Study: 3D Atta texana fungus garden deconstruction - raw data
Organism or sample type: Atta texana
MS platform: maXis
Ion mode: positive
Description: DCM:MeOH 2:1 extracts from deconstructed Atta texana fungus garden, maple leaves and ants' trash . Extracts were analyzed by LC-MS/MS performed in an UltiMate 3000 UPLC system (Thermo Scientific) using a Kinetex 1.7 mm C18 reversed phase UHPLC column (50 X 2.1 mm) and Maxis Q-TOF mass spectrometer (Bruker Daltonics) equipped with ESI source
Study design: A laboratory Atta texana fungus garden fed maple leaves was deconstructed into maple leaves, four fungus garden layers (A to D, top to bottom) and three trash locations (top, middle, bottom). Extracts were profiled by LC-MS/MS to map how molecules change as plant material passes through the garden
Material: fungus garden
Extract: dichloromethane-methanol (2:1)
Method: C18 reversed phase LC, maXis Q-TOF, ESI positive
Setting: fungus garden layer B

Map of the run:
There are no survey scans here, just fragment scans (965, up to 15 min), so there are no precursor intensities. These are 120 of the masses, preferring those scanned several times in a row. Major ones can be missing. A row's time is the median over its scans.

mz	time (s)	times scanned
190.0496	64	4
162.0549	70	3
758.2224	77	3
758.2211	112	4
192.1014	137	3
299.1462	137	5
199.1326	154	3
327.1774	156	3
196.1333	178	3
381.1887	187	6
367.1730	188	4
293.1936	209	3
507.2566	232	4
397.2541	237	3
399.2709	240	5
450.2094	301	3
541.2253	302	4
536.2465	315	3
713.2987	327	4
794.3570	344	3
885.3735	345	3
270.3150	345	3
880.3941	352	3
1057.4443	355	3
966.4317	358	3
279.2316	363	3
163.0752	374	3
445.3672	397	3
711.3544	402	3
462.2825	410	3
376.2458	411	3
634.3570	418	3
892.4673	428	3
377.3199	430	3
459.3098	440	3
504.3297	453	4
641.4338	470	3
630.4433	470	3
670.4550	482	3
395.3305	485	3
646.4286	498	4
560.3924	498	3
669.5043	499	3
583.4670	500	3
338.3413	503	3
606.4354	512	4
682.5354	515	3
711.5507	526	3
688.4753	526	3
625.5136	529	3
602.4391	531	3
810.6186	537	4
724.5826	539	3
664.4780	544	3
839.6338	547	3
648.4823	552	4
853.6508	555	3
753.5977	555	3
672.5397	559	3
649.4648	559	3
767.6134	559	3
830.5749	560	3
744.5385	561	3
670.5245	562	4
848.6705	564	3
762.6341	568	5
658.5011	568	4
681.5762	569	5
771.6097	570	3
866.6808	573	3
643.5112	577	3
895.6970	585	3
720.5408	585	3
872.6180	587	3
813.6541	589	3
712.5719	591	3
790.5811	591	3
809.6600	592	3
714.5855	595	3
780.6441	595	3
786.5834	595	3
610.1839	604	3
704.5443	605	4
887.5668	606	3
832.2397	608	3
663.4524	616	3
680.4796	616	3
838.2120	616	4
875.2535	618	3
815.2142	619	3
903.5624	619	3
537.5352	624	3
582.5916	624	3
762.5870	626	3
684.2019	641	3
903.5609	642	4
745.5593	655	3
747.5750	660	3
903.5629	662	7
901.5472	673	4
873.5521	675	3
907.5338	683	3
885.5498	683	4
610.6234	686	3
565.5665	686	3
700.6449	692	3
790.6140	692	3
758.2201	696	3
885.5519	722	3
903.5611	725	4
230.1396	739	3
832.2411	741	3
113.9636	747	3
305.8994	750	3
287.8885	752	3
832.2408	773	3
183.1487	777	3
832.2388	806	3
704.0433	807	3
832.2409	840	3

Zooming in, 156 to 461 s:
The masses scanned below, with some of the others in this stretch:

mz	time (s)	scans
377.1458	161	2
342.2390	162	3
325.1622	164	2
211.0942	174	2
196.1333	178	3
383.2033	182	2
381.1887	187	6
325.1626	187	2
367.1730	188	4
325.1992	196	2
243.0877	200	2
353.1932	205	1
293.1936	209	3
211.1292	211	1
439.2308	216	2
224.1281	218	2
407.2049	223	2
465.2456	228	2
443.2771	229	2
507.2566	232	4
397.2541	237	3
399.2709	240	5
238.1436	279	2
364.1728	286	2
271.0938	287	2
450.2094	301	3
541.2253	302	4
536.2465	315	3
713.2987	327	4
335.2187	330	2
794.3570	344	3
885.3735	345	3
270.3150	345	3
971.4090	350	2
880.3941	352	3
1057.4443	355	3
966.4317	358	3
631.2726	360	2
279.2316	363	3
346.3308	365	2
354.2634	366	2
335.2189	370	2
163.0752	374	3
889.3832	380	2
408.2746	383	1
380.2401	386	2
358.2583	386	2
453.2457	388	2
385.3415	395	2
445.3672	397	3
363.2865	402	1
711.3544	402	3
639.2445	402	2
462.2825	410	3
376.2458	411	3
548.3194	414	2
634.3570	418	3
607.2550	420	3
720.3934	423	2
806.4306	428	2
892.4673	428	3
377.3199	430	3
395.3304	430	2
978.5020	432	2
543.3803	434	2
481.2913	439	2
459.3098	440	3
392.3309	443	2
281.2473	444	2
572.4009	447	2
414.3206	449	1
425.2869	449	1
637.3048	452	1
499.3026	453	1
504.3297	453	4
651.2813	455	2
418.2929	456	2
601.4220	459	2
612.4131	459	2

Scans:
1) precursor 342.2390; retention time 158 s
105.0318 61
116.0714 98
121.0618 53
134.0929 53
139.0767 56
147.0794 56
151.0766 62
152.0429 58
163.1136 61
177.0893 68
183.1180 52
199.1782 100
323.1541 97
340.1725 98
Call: Tentative composition C17H32N3O4+. A better scan would help confirm this.

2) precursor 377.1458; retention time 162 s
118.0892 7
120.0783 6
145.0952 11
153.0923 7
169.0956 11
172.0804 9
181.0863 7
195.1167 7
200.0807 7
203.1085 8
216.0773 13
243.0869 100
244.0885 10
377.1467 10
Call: Tentatively Riboflavin, Cc1cc2nc3c(=O)[nH]c(=O)nc-3n(CC(O)C(O)C(O)CO)c2cc1C (C17H20N4O6, [M+H]+). Likely class: Pteridines and derivatives.
Chance of each structure for C17H20N4O6 [M+H]+: Riboflavin, Cc1cc2nc3c(=O)[nH]c(=O)nc-3n(CC(O)C(O)C(O)CO)c2cc1C (0.58) | Cc1ccc2c(nc3c(=O)[nH]c(=O)nc-3n2CC(O)C(O)C(O)CO)c1C (0.06) | something else (0.36)
Peak assignments: 181.0863: C10H13O3+ | 195.1167: C15H15+ | 200.0807: C11H10N3O+ | 216.0773: C11H10N3O2+ | 377.1467: precursor

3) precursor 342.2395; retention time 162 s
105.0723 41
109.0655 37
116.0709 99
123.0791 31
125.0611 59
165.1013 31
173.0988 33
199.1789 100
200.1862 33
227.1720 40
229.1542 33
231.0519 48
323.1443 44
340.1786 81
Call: Composition C17H32N3O4+; not identified further. A better scan would help confirm this.

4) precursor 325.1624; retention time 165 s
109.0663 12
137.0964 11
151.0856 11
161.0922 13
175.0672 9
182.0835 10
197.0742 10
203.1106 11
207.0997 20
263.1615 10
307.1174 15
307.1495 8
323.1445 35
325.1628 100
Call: Tentative composition C15H26NaO6+. A better scan would help confirm this.

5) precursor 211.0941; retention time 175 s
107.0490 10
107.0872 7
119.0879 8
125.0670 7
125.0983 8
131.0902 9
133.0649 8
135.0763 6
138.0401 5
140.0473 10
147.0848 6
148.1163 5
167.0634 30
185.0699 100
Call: Tentative composition C9H16NaO4+. A better scan would help confirm this. Some main peaks are unassigned, so the spectrum may be mixed.

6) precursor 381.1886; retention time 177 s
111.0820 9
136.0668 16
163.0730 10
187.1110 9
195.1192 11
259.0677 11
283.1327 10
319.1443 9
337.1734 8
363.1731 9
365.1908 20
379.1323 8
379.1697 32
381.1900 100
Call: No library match. Formula: undetermined.

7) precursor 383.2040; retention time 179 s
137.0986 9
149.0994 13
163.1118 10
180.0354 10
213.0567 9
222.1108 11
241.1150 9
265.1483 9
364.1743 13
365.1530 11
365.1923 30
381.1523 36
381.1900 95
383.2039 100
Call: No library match. Formula: undetermined. Small ions: 163.1118 C11H15O+.

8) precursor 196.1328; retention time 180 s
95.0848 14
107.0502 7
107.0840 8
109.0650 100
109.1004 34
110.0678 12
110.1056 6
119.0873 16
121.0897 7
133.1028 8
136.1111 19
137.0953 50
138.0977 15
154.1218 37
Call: Composition C11H18NO2+; not identified further. A better scan would help confirm this.
Peak assignments: 95.0848: C7H11+ | 109.0650: C7H9O+ (loss of C4H9NO) | 109.1004: C8H13+ (loss of C3H5NO2) | 137.0953: C9H13O+ (loss of C2H5NO) | 154.1218: C9H16NO+ (loss of C2H2O)

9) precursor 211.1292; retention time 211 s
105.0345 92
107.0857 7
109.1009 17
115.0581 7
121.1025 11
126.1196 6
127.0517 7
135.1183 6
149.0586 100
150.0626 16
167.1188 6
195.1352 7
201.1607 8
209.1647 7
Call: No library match. Formula: undetermined.

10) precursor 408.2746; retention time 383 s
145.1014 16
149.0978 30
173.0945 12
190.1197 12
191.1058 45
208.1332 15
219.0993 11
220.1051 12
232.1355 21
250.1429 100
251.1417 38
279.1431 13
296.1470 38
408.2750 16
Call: C23H38NO5+; most likely C23H37NO5 as [M+H]+. No structure assigned.
Chance of each structure for C23H37NO5 [M+H]+: CCCCCCCCOC(=O)Nc1cc(C(C)(C)C)c(O)c(C(C)(C)C(=O)O)c1 (in silico) (0.11) | something else (0.89)
Peak assignments: 145.1014: C11H13+ | 191.1058: C12H15O2+ | 208.1332: C12H18NO2+ | 250.1429: C14H20NO3+ | 408.2750: precursor

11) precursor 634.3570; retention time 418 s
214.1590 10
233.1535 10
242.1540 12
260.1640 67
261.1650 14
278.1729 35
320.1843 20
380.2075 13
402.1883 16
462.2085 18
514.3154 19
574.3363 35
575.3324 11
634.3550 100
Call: Tentative composition C32H53NNaO10+.
Peak assignments: 214.1590: C15H20N+ | 233.1535: C15H21O2+ | 242.1540: C16H20NO+ | 260.1640: C16H22NO2+ | 278.1729: C14H25NNaO3+ | 380.2075: C20H30NO6+ | 402.1883: C20H29NNaO6+ | 462.2085: C22H33NNaO8+ | 634.3550: precursor

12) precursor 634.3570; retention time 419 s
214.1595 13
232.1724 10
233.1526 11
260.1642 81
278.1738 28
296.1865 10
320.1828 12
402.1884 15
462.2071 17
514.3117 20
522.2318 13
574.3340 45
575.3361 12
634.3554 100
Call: Tentative composition C32H53NNaO10+.
Peak assignments: 214.1595: C15H20N+ | 233.1526: C15H21O2+ | 260.1642: C16H22NO2+ | 296.1865: C16H26NO4+ | 320.1828: C16H27NNaO4+ | 402.1884: C20H29NNaO6+ | 462.2071: C22H33NNaO8+ | 514.3117: C28H45NNaO6+ | 522.2318: C24H37NNaO10+ | 574.3340: C30H49NNaO8+ (loss of C2H4O2) | 634.3554: precursor

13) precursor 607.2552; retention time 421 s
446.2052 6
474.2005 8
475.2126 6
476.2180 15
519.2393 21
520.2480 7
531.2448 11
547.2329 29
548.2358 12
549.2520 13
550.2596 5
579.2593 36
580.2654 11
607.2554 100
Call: Tentative composition C35H35N4O6+. A better scan would help confirm this.
Peak assignments: 446.2052: C26H28N3O4+ | 474.2005: C27H28N3O5+ | 475.2126: C30H27N4O2+ | 476.2180: C27H30N3O5+ | 519.2393: C32H31N4O3+ (loss of C3H4O3) | 520.2480: C34H34NO4+ (loss of CHN3O2) | 547.2329: C33H31N4O4+ (loss of C2H4O2) | 549.2520: C33H33N4O4+ (loss of C2H2O2) | 550.2596: C33H34N4O4+• | 579.2593: C34H35N4O5+ (loss of CO) | 607.2554: precursor

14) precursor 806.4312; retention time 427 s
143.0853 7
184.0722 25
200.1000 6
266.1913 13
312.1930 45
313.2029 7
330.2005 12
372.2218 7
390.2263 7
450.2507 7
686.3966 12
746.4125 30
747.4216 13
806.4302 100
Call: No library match. Formula: undetermined. Losses from the precursor: C2H4O2 to 746.4125. Small ions: 143.0853 C11H11+.

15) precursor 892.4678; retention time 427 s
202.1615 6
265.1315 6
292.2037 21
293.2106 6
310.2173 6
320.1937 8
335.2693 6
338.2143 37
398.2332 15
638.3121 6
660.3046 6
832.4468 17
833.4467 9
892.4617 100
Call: Tentative composition C44H71NNaO16+. A better scan would help confirm this.
Peak assignments: 265.1315: C14H19NO4+• | 292.2037: C19H27NNa+ | 293.2106: C18H29O3+ | 310.2173: C21H28NO+ | 398.2332: C24H32NO4+ | 638.3121: C30H49NNaO12+ | 892.4617: precursor

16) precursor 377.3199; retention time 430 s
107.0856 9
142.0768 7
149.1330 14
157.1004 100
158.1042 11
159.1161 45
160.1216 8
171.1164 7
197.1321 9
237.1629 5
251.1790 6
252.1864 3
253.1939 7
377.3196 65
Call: Tentative composition C28H41+.
Peak assignments: 107.0856: C8H11+ | 149.1330: C11H17+ | 157.1004: C12H13+ | 159.1161: C12H15+ | 171.1164: C13H15+ | 197.1321: C15H17+ | 237.1629: C18H21+ | 251.1790: C19H23+ | 253.1939: C19H25+ | 377.3196: precursor

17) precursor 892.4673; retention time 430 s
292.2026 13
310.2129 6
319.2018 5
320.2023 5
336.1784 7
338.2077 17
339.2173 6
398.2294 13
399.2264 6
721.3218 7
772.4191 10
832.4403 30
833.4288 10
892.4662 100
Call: Tentative composition C44H71NNaO16+. A better scan would help confirm this.
Peak assignments: 292.2026: C19H27NNa+ | 310.2129: C19H29NNaO+ | 319.2018: C21H28NaO+ | 320.2023: C22H26NO+ | 336.1784: C16H27NNaO5+ | 338.2077: C20H29NNaO2+ | 339.2173: C19H31O5+ | 398.2294: C22H33NNaO4+ | 399.2264: C20H33NO7+• | 772.4191: C37H65NaO15+• | 832.4403: C42H67NNaO14+ (loss of C2H4O2) | 892.4662: precursor

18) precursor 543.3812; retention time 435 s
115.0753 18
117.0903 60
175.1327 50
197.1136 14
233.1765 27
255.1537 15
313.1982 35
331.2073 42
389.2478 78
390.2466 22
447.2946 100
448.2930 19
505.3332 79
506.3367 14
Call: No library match. Formula: undetermined. Small ions: 115.0753 C6H11O2+.

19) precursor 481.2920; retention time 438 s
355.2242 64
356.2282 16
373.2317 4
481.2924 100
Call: C28H42NaO5+; most likely C28H42O5 as [M+Na]+. No structure assigned.
Peak assignments: 355.2242: C21H32NaO3+ | 481.2924: precursor

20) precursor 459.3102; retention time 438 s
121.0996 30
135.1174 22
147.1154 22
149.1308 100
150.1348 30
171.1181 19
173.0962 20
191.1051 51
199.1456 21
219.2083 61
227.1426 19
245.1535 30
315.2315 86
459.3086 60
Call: Elutes with scan 19, and the two masses fit one molecule, C28H42O5, as [M+Na]+ there and [M+H]+ here. The ion is then C28H43O5+.

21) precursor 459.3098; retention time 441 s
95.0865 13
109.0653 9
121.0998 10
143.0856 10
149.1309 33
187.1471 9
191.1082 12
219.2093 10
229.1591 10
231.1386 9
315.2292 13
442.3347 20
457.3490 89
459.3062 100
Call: Appears at about the same time as scan 19, and together they fit one molecule, C28H42O5, as [M+Na]+ there and [M+H]+ here. Without that clue: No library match. Formula: undetermined. Small ions: 143.0856 C11H11+, 109.0653 C7H9O+.

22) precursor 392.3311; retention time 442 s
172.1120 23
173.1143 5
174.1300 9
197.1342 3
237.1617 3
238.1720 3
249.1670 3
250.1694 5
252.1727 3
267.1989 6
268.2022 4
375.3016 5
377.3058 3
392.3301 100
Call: Tentative composition C28H42N+. A better scan would help confirm this.

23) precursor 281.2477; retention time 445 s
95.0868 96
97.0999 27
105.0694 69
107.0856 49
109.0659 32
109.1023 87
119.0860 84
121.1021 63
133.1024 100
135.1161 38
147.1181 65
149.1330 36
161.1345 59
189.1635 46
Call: Composition C18H33O2+; not identified further. A better scan would help confirm this.

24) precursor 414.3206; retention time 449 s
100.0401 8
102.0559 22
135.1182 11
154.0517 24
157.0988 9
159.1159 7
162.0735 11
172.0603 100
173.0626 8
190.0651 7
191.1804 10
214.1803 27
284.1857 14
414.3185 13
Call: Tentative composition C23H44NO5+.
Peak assignments: 100.0401: C4H6NO2+ | 159.1159: C12H15+ | 172.0603: C7H10NO4+ | 214.1803: C12H24NO2+ | 284.1857: C15H26NO4+ | 414.3185: precursor

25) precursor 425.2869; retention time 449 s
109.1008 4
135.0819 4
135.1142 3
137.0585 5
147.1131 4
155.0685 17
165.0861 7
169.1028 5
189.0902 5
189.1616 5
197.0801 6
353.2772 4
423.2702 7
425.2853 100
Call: Tentative composition C22H42NaO6+.

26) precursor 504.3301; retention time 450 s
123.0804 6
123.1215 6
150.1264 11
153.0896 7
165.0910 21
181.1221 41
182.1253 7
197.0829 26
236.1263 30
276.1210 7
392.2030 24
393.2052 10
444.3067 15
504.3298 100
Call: Tentative composition C27H47NNaO6+. A better scan would help confirm this.
Peak assignments: 123.0804: C8H11O+ | 165.0910: C10H13O2+ | 181.1221: C11H17O2+ | 197.0829: C13H11NO+• | 236.1263: C11H19NNaO3+ | 276.1210: C13H19NNaO4+ | 392.2030: C19H31NNaO6+ | 444.3067: C25H43NNaO4+ (loss of C2H4O2) | 504.3298: precursor

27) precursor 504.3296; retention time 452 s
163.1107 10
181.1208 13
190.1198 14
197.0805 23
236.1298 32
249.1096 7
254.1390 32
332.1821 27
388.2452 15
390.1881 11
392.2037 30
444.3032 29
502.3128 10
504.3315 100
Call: Tentative composition C27H47NNaO6+.
Peak assignments: 163.1107: C11H15O+ | 190.1198: C10H17NNaO+ | 197.0805: C10H13O4+ | 249.1096: C12H18NaO4+ | 254.1390: C13H20NO4+ | 332.1821: C17H27NNaO4+ | 388.2452: C21H35NNaO4+ | 390.1881: C19H29NNaO6+ | 392.2037: C19H31NNaO6+ | 504.3315: precursor

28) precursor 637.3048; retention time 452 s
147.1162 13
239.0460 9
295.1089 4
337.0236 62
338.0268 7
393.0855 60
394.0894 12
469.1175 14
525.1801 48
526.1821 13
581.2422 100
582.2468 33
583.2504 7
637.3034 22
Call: Tentative composition C33H51O8P2+.
Chance of each structure for C33H50O8P2 [M+H]+: CC(C)(C)c1ccc(OP2(=O)OCC3(CO2)COP(=O)(Oc2ccc(C(C)(C)C)cc2C(C)(C)C)OC3)c(C(C)(C)C)c1 (0.47) | something else (0.53)
Peak assignments: 147.1162: C11H15+ | 239.0460: C11H12O4P+ | 295.1089: C15H20O4P+ | 337.0236: C11H15O8P2+ | 393.0855: C15H23O8P2+ | 469.1175: C21H27O8P2+ | 525.1801: C25H35O8P2+ | 581.2422: C29H43O8P2+ (loss of C4H8) | 637.3034: precursor

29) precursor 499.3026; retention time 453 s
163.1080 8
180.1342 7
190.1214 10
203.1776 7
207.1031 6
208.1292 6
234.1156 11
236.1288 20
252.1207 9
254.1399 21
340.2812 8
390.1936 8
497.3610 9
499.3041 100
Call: Tentative composition C28H44NaO6+. A better scan would help confirm this.

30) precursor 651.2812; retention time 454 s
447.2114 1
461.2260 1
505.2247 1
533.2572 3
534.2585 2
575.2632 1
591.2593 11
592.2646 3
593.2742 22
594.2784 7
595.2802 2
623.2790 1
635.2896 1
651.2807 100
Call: Tentative composition C37H39N4O7+. A better scan would help confirm this.
Peak assignments: 505.2247: C31H29N4O3+ | 533.2572: C35H35NO4+• | 575.2632: C35H35N4O4+ (loss of C2H4O3) | 591.2593: C35H35N4O5+ (loss of C2H4O2) | 593.2742: C35H37N4O5+ (loss of C2H2O2) | 651.2807: precursor

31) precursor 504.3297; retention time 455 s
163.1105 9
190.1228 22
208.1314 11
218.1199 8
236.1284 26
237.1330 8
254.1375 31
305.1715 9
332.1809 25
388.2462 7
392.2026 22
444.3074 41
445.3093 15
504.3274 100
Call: Tentative composition C27H47NNaO6+.
Peak assignments: 190.1228: C12H16NO+ | 208.1314: C10H19NNaO2+ | 236.1284: C13H18NO3+ | 254.1375: C13H20NO4+ | 305.1715: C16H26NaO4+ | 388.2462: C21H35NNaO4+ | 392.2026: C19H31NNaO6+ | 444.3074: C25H43NNaO4+ (loss of C2H4O2) | 504.3274: precursor

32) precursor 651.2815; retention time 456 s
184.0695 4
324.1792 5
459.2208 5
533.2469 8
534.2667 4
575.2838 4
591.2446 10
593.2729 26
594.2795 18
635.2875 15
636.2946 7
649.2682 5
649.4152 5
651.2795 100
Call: Tentative composition C37H39N4O7+. A better scan would help confirm this.

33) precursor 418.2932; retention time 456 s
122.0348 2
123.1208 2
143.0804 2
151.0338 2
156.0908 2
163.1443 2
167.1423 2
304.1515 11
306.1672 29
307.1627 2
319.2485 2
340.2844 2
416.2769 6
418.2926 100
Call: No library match. Formula: undetermined. Small ions: 163.1443 C7H19N2O2+, 122.0348 C5H4N3O+.

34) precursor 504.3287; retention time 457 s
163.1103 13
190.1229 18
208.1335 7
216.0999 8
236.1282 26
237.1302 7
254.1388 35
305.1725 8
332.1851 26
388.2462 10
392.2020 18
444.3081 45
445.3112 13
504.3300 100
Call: Tentative composition C27H47NNaO6+.
Peak assignments: 190.1229: C12H16NO+ | 208.1335: C12H18NO2+ | 216.0999: C11H15NNaO2+ | 236.1282: C13H18NO3+ | 254.1388: C13H20NO4+ | 305.1725: C16H26NaO4+ | 388.2462: C21H35NNaO4+ | 392.2020: C19H31NNaO6+ | 444.3081: C25H43NNaO4+ (loss of C2H4O2) | 504.3300: precursor

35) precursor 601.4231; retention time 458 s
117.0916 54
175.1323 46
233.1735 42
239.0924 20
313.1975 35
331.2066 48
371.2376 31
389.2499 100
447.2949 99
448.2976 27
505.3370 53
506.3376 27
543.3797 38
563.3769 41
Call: Tentative composition C40H57O4+. A better scan would help confirm this.

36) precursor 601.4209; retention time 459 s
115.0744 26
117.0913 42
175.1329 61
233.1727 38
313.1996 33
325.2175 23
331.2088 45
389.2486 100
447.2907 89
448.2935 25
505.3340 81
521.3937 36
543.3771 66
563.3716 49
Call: Tentative composition C40H57O4+. A better scan would help confirm this.

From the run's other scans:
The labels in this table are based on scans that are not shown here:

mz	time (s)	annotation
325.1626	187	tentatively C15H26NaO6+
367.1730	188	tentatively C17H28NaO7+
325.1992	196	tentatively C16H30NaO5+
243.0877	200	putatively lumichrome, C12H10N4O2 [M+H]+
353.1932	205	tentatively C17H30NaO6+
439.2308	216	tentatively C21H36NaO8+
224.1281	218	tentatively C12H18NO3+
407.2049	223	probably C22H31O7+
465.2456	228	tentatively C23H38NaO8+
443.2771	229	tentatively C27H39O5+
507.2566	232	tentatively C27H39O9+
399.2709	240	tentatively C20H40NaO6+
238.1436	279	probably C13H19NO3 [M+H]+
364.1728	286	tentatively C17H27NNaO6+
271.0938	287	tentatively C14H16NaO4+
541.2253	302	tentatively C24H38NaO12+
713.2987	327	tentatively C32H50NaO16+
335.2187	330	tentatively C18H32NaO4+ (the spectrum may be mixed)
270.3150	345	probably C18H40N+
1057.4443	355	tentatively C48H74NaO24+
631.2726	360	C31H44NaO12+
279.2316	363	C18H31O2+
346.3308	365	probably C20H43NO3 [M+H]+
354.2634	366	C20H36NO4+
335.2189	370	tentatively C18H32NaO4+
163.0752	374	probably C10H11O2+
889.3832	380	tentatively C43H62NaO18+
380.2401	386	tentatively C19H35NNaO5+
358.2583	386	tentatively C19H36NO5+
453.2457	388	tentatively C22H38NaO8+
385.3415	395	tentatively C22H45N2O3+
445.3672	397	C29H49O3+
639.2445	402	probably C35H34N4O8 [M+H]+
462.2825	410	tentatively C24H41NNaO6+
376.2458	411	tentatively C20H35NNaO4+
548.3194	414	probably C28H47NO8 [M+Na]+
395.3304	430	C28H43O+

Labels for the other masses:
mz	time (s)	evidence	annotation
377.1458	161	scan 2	tentatively Riboflavin, C17H20N4O6 [M+H]+
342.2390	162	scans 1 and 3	tentatively C17H32N3O4+
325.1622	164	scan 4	tentatively C15H26NaO6+
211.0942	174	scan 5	tentatively C9H16NaO4+ (the spectrum may be mixed)
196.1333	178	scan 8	probably C11H18NO2+
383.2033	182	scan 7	unassigned
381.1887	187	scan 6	unassigned
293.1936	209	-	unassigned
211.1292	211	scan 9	unassigned
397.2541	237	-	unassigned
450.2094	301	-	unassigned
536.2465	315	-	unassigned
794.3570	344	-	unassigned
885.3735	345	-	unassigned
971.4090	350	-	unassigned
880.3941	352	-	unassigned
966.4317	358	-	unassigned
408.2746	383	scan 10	probably C23H37NO5 [M+H]+
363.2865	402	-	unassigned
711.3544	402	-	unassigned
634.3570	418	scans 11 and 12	tentatively C32H53NNaO10+
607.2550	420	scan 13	tentatively C35H35N4O6+
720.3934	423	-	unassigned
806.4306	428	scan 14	unassigned
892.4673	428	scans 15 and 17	tentatively C44H71NNaO16+
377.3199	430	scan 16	tentatively C28H41+
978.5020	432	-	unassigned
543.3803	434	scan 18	unassigned
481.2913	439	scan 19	probably C28H42O5 [M+Na]+
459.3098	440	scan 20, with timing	probably [M+H]+ of the molecule that gives 481.2913 (C28H42O5)
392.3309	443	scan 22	tentatively C28H42N+
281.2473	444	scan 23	probably C18H33O2+
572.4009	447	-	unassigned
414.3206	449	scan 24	tentatively C23H44NO5+
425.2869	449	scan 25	tentatively C22H42NaO6+
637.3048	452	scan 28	tentatively C33H51O8P2+
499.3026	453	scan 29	tentatively C28H44NaO6+
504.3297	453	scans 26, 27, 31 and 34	tentatively C27H47NNaO6+
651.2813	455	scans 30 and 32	tentatively C37H39N4O7+
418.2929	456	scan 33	unassigned
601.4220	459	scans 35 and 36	tentatively C40H57O4+
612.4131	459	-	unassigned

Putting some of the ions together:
- At 439 s, 2 masses probably come from one molecule, C28H42O5: 481.2913 [M+Na]+ and 459.3098 [M+H]+.